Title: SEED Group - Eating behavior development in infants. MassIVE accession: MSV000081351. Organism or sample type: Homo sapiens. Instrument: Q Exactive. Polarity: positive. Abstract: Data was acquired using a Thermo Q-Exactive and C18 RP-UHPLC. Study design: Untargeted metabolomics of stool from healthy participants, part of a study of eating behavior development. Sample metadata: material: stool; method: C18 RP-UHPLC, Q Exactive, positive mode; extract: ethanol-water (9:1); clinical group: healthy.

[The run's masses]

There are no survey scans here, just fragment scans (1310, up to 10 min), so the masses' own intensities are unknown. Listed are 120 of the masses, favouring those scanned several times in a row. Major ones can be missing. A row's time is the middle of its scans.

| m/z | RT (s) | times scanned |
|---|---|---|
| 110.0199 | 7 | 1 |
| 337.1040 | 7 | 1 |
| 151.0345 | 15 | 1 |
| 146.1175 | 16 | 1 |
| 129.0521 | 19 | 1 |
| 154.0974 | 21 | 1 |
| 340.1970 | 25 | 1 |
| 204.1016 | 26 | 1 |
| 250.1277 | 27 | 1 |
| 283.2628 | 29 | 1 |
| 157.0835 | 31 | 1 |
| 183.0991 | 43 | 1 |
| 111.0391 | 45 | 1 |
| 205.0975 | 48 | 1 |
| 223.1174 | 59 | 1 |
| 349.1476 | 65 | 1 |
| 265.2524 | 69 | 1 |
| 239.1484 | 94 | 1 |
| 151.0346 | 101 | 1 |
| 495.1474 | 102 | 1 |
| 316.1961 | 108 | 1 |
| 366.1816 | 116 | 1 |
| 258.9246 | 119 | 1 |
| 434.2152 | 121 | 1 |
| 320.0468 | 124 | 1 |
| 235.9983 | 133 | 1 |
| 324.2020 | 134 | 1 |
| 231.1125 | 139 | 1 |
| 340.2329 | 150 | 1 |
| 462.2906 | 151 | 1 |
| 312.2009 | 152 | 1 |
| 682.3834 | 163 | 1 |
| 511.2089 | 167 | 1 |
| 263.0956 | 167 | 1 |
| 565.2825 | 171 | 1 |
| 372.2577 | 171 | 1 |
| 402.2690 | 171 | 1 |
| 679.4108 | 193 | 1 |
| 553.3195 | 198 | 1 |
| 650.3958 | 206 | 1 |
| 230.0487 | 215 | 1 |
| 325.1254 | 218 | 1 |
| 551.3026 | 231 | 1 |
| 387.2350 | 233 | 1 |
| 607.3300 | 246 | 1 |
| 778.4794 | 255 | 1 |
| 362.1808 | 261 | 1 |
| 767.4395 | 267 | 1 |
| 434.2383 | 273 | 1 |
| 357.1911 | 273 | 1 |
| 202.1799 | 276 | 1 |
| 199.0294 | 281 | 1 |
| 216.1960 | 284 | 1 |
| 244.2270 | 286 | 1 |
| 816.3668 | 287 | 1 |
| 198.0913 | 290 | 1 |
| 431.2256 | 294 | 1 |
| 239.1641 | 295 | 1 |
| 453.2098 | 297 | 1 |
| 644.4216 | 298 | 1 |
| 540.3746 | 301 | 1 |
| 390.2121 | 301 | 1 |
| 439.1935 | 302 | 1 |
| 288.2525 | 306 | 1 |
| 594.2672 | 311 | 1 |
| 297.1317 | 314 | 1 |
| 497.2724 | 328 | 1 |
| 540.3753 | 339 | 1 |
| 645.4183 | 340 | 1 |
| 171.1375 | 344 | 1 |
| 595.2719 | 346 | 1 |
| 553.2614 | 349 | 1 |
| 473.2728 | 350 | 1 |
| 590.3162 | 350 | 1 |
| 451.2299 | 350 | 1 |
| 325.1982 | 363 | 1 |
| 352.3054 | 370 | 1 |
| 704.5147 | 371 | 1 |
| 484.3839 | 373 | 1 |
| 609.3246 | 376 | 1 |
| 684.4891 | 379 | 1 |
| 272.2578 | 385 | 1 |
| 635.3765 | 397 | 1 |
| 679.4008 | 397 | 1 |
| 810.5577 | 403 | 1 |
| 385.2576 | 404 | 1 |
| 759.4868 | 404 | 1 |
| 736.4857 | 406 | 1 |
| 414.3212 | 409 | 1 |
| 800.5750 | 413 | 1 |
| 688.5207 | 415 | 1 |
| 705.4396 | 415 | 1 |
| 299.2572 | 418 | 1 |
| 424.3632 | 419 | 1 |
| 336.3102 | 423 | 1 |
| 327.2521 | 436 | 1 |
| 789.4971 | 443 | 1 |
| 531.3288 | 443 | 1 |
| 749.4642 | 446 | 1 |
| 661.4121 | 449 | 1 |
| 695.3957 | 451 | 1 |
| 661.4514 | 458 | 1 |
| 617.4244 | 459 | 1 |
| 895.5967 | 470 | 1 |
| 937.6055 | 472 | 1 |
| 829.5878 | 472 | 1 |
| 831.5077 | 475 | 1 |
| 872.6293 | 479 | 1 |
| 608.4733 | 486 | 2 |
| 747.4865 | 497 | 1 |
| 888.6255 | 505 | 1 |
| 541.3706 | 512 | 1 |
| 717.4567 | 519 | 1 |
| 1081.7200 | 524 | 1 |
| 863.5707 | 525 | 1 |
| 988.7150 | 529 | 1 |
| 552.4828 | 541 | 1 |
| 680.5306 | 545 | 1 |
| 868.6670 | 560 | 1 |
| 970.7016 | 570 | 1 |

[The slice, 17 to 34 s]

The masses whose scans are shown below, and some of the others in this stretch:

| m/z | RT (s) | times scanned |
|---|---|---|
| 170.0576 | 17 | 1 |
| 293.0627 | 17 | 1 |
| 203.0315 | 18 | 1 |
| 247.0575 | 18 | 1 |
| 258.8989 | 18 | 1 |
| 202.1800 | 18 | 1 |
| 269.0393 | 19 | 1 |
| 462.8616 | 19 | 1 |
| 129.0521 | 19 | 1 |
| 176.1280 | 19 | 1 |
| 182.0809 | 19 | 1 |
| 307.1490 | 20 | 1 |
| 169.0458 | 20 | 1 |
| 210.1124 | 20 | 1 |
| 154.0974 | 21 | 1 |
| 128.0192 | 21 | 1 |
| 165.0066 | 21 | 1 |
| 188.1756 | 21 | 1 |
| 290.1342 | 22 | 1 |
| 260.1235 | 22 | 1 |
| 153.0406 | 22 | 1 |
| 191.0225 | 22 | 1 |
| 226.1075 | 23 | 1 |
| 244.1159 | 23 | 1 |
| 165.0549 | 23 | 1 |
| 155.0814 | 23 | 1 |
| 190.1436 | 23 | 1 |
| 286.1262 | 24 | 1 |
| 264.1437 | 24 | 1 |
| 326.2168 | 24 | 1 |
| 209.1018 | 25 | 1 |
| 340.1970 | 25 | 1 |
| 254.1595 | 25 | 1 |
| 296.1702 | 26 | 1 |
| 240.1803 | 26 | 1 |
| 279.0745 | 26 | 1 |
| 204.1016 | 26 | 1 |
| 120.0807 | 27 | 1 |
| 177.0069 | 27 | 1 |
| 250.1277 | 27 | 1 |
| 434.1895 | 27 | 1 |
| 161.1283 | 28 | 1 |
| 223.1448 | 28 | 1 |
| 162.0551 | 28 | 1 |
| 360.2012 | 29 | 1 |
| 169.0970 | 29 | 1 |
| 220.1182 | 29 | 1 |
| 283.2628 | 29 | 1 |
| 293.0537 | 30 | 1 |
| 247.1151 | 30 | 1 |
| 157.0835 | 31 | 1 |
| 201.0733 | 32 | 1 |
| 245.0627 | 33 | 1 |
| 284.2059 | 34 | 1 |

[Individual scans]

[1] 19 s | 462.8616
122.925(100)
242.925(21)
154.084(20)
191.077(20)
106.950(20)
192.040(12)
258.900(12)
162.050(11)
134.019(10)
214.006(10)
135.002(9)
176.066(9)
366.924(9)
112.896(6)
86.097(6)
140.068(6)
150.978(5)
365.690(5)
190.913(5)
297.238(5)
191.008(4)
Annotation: Likely inorganic or metal-containing ion. (p = 0.80)

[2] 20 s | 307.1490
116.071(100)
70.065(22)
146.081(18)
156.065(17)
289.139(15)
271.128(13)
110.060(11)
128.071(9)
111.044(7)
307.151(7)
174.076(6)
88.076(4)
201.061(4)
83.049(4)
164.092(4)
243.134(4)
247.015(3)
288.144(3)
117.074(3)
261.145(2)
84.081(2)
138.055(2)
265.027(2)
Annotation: Likely formula C12H22N2O7 ([M+H]+, ion C12H23N2O7+). (p = 0.98).
Ranked candidates for C12H22N2O7 [M+H]+:
- 45% 4-amino-4,6-dideoxyglucose-alanopine, CC(NC(C)C(=O)NC1C(C)OC(O)C(O)C1O)C(=O)O
- 55% other
Assigned peaks:
- 70.065 C4H8N+
- 88.076 C4H10NO+
- 110.060 C6H8NO+
- 111.044 C6H7O2+
- 116.071 C5H10NO2+
- 128.071 C6H10NO2+
- 146.081 C6H12NO3+
- 156.065 C7H10NO3+
- 174.076 C7H12NO4+
- 271.128 C12H19N2O5+
- 289.139 C12H21N2O6+
- 307.151 C12H23N2O7+ precursor

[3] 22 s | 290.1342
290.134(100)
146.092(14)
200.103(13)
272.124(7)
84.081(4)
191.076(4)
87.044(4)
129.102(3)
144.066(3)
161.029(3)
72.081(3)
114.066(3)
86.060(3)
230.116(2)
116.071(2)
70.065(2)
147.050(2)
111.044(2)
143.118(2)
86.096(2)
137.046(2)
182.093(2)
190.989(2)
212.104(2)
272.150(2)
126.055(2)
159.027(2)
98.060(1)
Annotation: Ion formula C11H20N3O6+; adduct and structure open. (p = 0.93).
Assigned peaks:
- 70.065 C4H8N+
- 72.081 C4H10N+
- 84.081 C5H10N+
- 86.060 C4H8NO+
- 86.096 C5H12N+
- 87.044 C4H7O2+
- 98.060 C5H8NO+
- 111.044 C6H7O2+
- 114.066 C4H8N3O+
- 116.071 C5H10NO2+
- 126.055 C6H8NO2+
- 129.102 C6H13N2O+
- 143.118 C7H15N2O+
- 144.066 C6H10NO3+
- 146.092 C5H12N3O2+
- 159.027 C4H5N3O4+•
- 182.093 C8H12N3O2+
- 200.103 C8H14N3O3+
- 272.124 C11H18N3O5+
- 290.134 C11H20N3O6+ precursor

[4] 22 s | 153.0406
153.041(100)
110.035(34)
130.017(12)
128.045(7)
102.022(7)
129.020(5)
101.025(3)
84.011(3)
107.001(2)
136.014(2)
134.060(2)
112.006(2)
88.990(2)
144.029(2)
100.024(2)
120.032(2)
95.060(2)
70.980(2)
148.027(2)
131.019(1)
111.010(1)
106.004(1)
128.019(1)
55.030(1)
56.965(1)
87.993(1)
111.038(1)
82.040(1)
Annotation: Likely formula C5H4N4O2 ([M+H]+, ion C5H5N4O2+). (p = 0.94).
Ranked candidates for C5H4N4O2 [M+H]+:
- 10% Oxypurinol, O=c1nc2[nH][nH]cc-2c(=O)[nH]1
- 4% 6H-imidazo[1,2-a][1,3,5]triazine-2,4-dione, O=c1nc2n(c(=O)[nH]1)CC=N2
- 86% other
Assigned peaks:
- 110.035 C4H4N3O+
- 153.041 C5H5N4O2+ precursor

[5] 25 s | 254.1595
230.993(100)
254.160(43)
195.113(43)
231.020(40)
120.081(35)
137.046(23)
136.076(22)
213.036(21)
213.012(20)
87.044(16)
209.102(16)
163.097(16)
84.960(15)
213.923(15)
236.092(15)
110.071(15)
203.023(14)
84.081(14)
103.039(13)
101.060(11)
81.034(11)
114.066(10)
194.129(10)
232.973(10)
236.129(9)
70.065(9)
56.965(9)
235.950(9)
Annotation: Ion formula probably C11H20N5O2+. A better scan would help confirm this.

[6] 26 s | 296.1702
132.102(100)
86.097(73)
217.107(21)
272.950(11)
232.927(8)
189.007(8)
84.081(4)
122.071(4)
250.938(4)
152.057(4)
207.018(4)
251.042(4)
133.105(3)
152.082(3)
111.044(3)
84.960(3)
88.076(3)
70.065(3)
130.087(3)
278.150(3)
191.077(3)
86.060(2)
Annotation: Ion formula probably C12H26NO7+. This ion alone may not settle the call. (p = 0.78).
Assigned peaks:
- 84.081 C5H10N+
- 86.097 C5H12N+
- 132.102 C6H14NO2+
- 217.107 C10H17O5+

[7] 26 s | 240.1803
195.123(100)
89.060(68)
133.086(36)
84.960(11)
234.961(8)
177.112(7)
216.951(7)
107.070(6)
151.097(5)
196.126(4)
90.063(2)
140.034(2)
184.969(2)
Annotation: Likely 3,6,9,12-Tetraoxatetradecan-1-ol, CCOCCOCCOCCOCCO (C10H22O5, [M+NH4]+). (p = 0.72). Likely class: Organooxygen compounds.
Ranked candidates for C10H22O5 [M+NH4]+:
- 72% 3,6,9,12-Tetraoxatetradecan-1-ol, CCOCCOCCOCCOCCO
- 28% other
Assigned peaks:
- 89.060 C4H9O2+
- 107.070 C4H11O3+
- 151.097 C6H15O4+
- 177.112 C8H17O4+
- 195.123 C8H19O5+

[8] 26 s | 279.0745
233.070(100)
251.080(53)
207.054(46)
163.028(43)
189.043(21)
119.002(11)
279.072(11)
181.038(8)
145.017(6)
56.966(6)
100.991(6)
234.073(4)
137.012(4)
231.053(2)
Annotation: Likely metal adduct ion. (p = 0.60)

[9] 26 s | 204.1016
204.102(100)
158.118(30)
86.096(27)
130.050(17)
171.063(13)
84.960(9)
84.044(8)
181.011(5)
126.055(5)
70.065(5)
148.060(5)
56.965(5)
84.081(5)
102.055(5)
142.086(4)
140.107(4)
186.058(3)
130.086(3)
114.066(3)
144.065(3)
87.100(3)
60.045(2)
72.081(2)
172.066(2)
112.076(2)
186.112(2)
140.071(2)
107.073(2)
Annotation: Ion formula probably C12H14NO2+.

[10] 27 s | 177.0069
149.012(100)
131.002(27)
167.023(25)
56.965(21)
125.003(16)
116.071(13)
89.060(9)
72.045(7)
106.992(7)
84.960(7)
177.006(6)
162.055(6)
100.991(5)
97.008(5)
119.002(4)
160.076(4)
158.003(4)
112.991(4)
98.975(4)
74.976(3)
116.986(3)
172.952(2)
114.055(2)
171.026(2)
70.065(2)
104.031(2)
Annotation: Likely calcium adduct ion: CaC4H9O5+. (p = 0.83)

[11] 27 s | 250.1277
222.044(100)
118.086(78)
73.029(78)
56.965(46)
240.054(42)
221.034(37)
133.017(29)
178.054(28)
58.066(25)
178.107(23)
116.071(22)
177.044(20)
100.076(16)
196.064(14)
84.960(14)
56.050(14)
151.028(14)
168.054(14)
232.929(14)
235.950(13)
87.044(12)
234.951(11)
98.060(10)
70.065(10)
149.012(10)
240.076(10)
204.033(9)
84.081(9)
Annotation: Ion formula probably C10H20NO6+. A better scan would help confirm this.

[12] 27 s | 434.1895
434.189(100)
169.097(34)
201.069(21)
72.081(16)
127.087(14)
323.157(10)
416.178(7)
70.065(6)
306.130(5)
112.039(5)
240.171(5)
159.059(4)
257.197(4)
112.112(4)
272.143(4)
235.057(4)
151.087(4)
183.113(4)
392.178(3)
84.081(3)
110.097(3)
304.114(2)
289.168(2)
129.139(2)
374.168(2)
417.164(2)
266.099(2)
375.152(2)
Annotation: Likely formula C17H31N5O4S2 ([M+H]+, ion C17H32N5O4S2+). (p = 0.87). Likely class: Carboxylic acids and derivatives.
Assigned peaks:
- 70.065 C4H8N+
- 72.081 C4H10N+
- 84.081 C5H10N+
- 110.097 C7H12N+
- 112.039 C5H6NO2+
- 112.112 C7H14N+
- 127.087 C6H11N2O+
- 129.139 C7H17N2+
- 151.087 C8H11N2O+
- 159.059 C6H11N2OS+
- 169.097 C8H13N2O2+
- 183.113 C9H15N2O2+
- 240.171 C12H22N3O2+
- 257.197 C12H25N4O2+
- 266.099 C9H20N3O2S2+
- 272.143 C12H22N3O2S+
- 289.168 C12H25N4O2S+
- 304.114 C12H22N3O2S2+
- 306.130 C12H24N3O2S2+
- 323.157 C12H27N4O2S2+
- 374.168 C15H28N5O2S2+
- 375.152 C15H27N4O3S2+
- 392.178 C15H30N5O3S2+
- 416.178 C17H30N5O3S2+
- 417.164 C17H29N4O4S2+
- 434.189 C17H32N5O4S2+ precursor

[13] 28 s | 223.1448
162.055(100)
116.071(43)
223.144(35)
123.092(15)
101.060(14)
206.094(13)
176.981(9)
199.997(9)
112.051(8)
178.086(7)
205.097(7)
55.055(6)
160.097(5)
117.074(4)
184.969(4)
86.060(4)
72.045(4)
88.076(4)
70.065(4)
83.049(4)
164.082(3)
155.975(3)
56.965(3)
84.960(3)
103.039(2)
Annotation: Ion formula C12H19N2O2+; adduct and structure open. A better scan would help confirm this. Much of the strong signal is not assigned to this ion.

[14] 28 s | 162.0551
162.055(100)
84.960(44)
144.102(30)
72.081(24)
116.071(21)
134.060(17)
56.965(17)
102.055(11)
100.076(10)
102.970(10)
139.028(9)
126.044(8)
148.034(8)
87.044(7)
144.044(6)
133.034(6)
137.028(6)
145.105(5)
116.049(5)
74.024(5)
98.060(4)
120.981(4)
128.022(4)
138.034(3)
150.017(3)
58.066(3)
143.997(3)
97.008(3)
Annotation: Likely formula C9H7NO2 ([M+H]+, ion C9H8NO2+). Much of the strong signal is not assigned to this ion.

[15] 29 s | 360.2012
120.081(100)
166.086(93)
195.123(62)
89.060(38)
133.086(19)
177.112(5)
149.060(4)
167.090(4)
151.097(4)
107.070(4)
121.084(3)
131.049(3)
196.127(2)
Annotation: Ranked ion formulas (unconfirmed): C17H30NO7+, score 0.62. If C17H30NO7+: assigned product ions: 195.123 C8H19O5+, 177.112 C8H17O4+, 166.086 C9H12NO2+, 89.060 C4H9O2+.

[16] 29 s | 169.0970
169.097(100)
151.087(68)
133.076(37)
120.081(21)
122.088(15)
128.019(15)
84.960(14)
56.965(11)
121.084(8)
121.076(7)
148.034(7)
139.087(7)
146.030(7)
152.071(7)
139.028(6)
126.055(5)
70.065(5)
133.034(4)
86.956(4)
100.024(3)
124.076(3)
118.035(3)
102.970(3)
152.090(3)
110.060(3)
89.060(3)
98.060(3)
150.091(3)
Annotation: Likely formula C8H12N2O2 ([M+H]+, ion C8H13N2O2+). (p = 0.91).
Ranked candidates for C8H12N2O2 [M+H]+:
- 30% 2-[5-(2-hydroxyethyl)pyrazin-2-yl]ethanol, OCCc1cnc(CCO)cn1
- 11% 2-[3-(2-hydroxyethyl)pyrazin-2-yl]ethanol, OCCc1nccnc1CCO
- 59% other
Assigned peaks:
- 70.065 C4H8N+
- 98.060 C5H8NO+
- 110.060 C6H8NO+
- 121.076 C7H9N2+
- 124.076 C7H10NO+
- 126.055 C6H8NO2+
- 139.087 C7H11N2O+
- 151.087 C8H11N2O+
- 152.071 C8H10NO2+
- 169.097 C8H13N2O2+ precursor

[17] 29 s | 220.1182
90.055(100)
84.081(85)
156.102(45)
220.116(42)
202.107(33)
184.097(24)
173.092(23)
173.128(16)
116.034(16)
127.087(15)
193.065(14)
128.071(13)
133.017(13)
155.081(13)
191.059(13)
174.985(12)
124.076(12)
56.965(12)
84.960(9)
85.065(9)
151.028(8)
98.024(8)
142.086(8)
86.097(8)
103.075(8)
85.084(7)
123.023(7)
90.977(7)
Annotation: [M+H]+ of C9H17NO5; probably pantothenic acid, CC(C)(CO)C(O)C(=O)NCCC(=O)O or a near isomer. (p = 0.77).
Ranked candidates for C9H17NO5 [M+H]+:
- 48% pantothenic acid, CC(C)(CO)C(O)C(=O)NCCC(=O)O
- 4% 3-[(2,4-dihydroxy-4-methylpentanoyl)amino]propanoic acid, CC(C)(O)CC(O)C(=O)NCCC(=O)O
- 48% other
Assigned peaks:
- 84.081 C5H10N+
- 85.065 C5H9O+
- 86.097 C5H12N+
- 90.055 C3H8NO2+
- 98.024 C4H4NO2+
- 103.075 C5H11O2+
- 116.034 C4H6NO3+
- 124.076 C7H10NO+
- 128.071 C6H10NO2+
- 142.086 C7H12NO2+
- 156.102 C8H14NO2+
- 184.097 C9H14NO3+
- 202.107 C9H16NO4+
- 220.116 C9H18NO5+ precursor

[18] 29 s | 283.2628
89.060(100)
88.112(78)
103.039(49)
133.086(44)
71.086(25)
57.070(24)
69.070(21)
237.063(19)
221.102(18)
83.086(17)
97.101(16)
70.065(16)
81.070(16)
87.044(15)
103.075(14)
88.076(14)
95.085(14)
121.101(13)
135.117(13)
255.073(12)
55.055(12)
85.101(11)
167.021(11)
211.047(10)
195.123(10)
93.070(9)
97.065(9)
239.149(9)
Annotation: By mass alone: 97.101 C7H13+, 95.085 C7H11+, 89.060 C4H9O2+, 87.044 C4H7O2+, 85.101 C6H13+, 83.086 C6H11+, 81.070 C6H9+, 71.086 C5H11+, 70.065 C4H8N+, 69.070 C5H9+, 57.070 C4H9+, 55.055 C4H7+.

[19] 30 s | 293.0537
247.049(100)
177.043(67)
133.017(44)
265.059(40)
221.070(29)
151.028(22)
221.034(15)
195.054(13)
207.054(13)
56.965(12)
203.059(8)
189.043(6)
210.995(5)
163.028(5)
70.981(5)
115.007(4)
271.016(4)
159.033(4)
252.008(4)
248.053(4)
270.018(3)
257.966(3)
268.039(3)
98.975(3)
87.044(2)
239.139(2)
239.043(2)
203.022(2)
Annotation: Likely calcium adduct ion: CaC9H17O8+. (p = 0.74)

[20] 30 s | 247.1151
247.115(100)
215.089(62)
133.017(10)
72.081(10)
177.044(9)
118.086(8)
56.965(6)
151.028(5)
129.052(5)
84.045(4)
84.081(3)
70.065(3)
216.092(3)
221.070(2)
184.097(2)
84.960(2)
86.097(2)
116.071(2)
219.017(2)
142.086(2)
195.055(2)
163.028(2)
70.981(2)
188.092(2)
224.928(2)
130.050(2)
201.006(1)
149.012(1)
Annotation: Ion formula probably C9H20NaO6+. (p = 0.62).
Assigned peaks:
- 129.052 C4H10NaO3+
- 215.089 C8H16NaO5+
- 247.115 C9H20NaO6+ precursor

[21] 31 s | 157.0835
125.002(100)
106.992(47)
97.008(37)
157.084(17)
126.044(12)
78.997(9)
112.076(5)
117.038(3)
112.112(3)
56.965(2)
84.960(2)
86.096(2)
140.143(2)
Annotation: Ion formula probably C6H14NaO3+. A better scan would help confirm this. Much of the strong signal is not assigned to this ion.

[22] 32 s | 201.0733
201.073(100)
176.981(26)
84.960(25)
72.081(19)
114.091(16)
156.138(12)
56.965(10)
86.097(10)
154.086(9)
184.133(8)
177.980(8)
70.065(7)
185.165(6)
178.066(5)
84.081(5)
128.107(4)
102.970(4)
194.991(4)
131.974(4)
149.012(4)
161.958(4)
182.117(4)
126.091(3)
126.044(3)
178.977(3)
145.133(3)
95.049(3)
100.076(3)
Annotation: By mass alone: 70.065 C4H8N+.

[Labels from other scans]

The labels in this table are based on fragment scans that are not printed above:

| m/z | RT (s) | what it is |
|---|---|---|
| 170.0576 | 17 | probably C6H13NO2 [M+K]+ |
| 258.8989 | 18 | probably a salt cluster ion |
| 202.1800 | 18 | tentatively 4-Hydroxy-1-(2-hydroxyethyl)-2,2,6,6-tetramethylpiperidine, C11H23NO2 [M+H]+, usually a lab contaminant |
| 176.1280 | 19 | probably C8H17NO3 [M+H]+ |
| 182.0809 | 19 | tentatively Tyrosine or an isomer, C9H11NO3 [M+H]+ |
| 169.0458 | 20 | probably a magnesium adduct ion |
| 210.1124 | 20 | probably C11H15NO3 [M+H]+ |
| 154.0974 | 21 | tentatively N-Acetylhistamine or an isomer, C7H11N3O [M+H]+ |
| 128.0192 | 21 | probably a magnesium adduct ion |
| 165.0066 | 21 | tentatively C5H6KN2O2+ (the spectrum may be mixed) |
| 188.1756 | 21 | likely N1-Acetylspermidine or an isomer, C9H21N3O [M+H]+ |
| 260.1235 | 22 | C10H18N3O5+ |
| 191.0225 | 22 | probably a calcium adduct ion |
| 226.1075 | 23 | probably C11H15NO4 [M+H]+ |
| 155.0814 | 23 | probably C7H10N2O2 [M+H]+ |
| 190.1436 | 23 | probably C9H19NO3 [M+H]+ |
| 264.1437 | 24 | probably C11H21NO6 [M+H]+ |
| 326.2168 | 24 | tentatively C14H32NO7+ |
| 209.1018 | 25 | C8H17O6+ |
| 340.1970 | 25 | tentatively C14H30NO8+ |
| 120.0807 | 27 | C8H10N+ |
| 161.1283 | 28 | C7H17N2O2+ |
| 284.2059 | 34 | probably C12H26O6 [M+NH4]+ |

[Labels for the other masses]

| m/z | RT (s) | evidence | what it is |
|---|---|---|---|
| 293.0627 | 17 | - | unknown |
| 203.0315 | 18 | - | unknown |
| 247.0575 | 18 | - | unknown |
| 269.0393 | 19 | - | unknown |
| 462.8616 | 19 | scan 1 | probably an inorganic or metal-containing ion |
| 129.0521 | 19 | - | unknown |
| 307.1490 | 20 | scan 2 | probably C12H22N2O7 [M+H]+ |
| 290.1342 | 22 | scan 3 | C11H20N3O6+ |
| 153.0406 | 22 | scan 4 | probably C5H4N4O2 [M+H]+ |
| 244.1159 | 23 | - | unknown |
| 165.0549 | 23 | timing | probably [M+H-NH3]+ of the molecule that gives 182.0809 (tentatively Tyrosine or an isomer) |
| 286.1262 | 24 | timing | probably [M+Na]+ of the molecule that gives 264.1437 (C11H21NO6) |
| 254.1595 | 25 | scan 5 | tentatively C11H20N5O2+ |
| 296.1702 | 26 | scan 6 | tentatively C12H26NO7+ |
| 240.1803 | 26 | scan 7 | likely 3,6,9,12-Tetraoxatetradecan-1-ol, C10H22O5 [M+NH4]+, usually a lab contaminant |
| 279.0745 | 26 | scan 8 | probably a metal adduct ion |
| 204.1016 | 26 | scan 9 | tentatively C12H14NO2+ |
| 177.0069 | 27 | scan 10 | probably a calcium adduct ion |
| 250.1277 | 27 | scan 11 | tentatively C10H20NO6+ |
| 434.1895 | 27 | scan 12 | probably C17H31N5O4S2 [M+H]+ |
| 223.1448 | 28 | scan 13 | probably C12H19N2O2+ (the spectrum may be mixed) |
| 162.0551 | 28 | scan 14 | probably C9H7NO2 [M+H]+ (the spectrum may be mixed) |
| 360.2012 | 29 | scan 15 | unknown |
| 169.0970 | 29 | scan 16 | probably C8H12N2O2 [M+H]+ |
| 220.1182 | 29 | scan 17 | likely pantothenic acid or an isomer, C9H17NO5 [M+H]+ |
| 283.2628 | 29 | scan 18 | unknown |
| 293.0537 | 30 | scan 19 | probably a calcium adduct ion |
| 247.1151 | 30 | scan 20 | tentatively C9H20NaO6+ |
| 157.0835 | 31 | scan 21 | tentatively C6H14NaO3+ (the spectrum may be mixed) |
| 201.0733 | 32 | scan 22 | unknown |
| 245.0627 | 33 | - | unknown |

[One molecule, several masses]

- At 19 s, 2 masses probably come from one molecule, tentatively Tyrosine or an isomer (C9H11NO3): 182.0809 [M+H]+ and 165.0549 [M+H-NH3]+.
- At 24 s, 2 masses probably come from one molecule, C11H21NO6: 264.1437 [M+H]+ and 286.1262 [M+Na]+.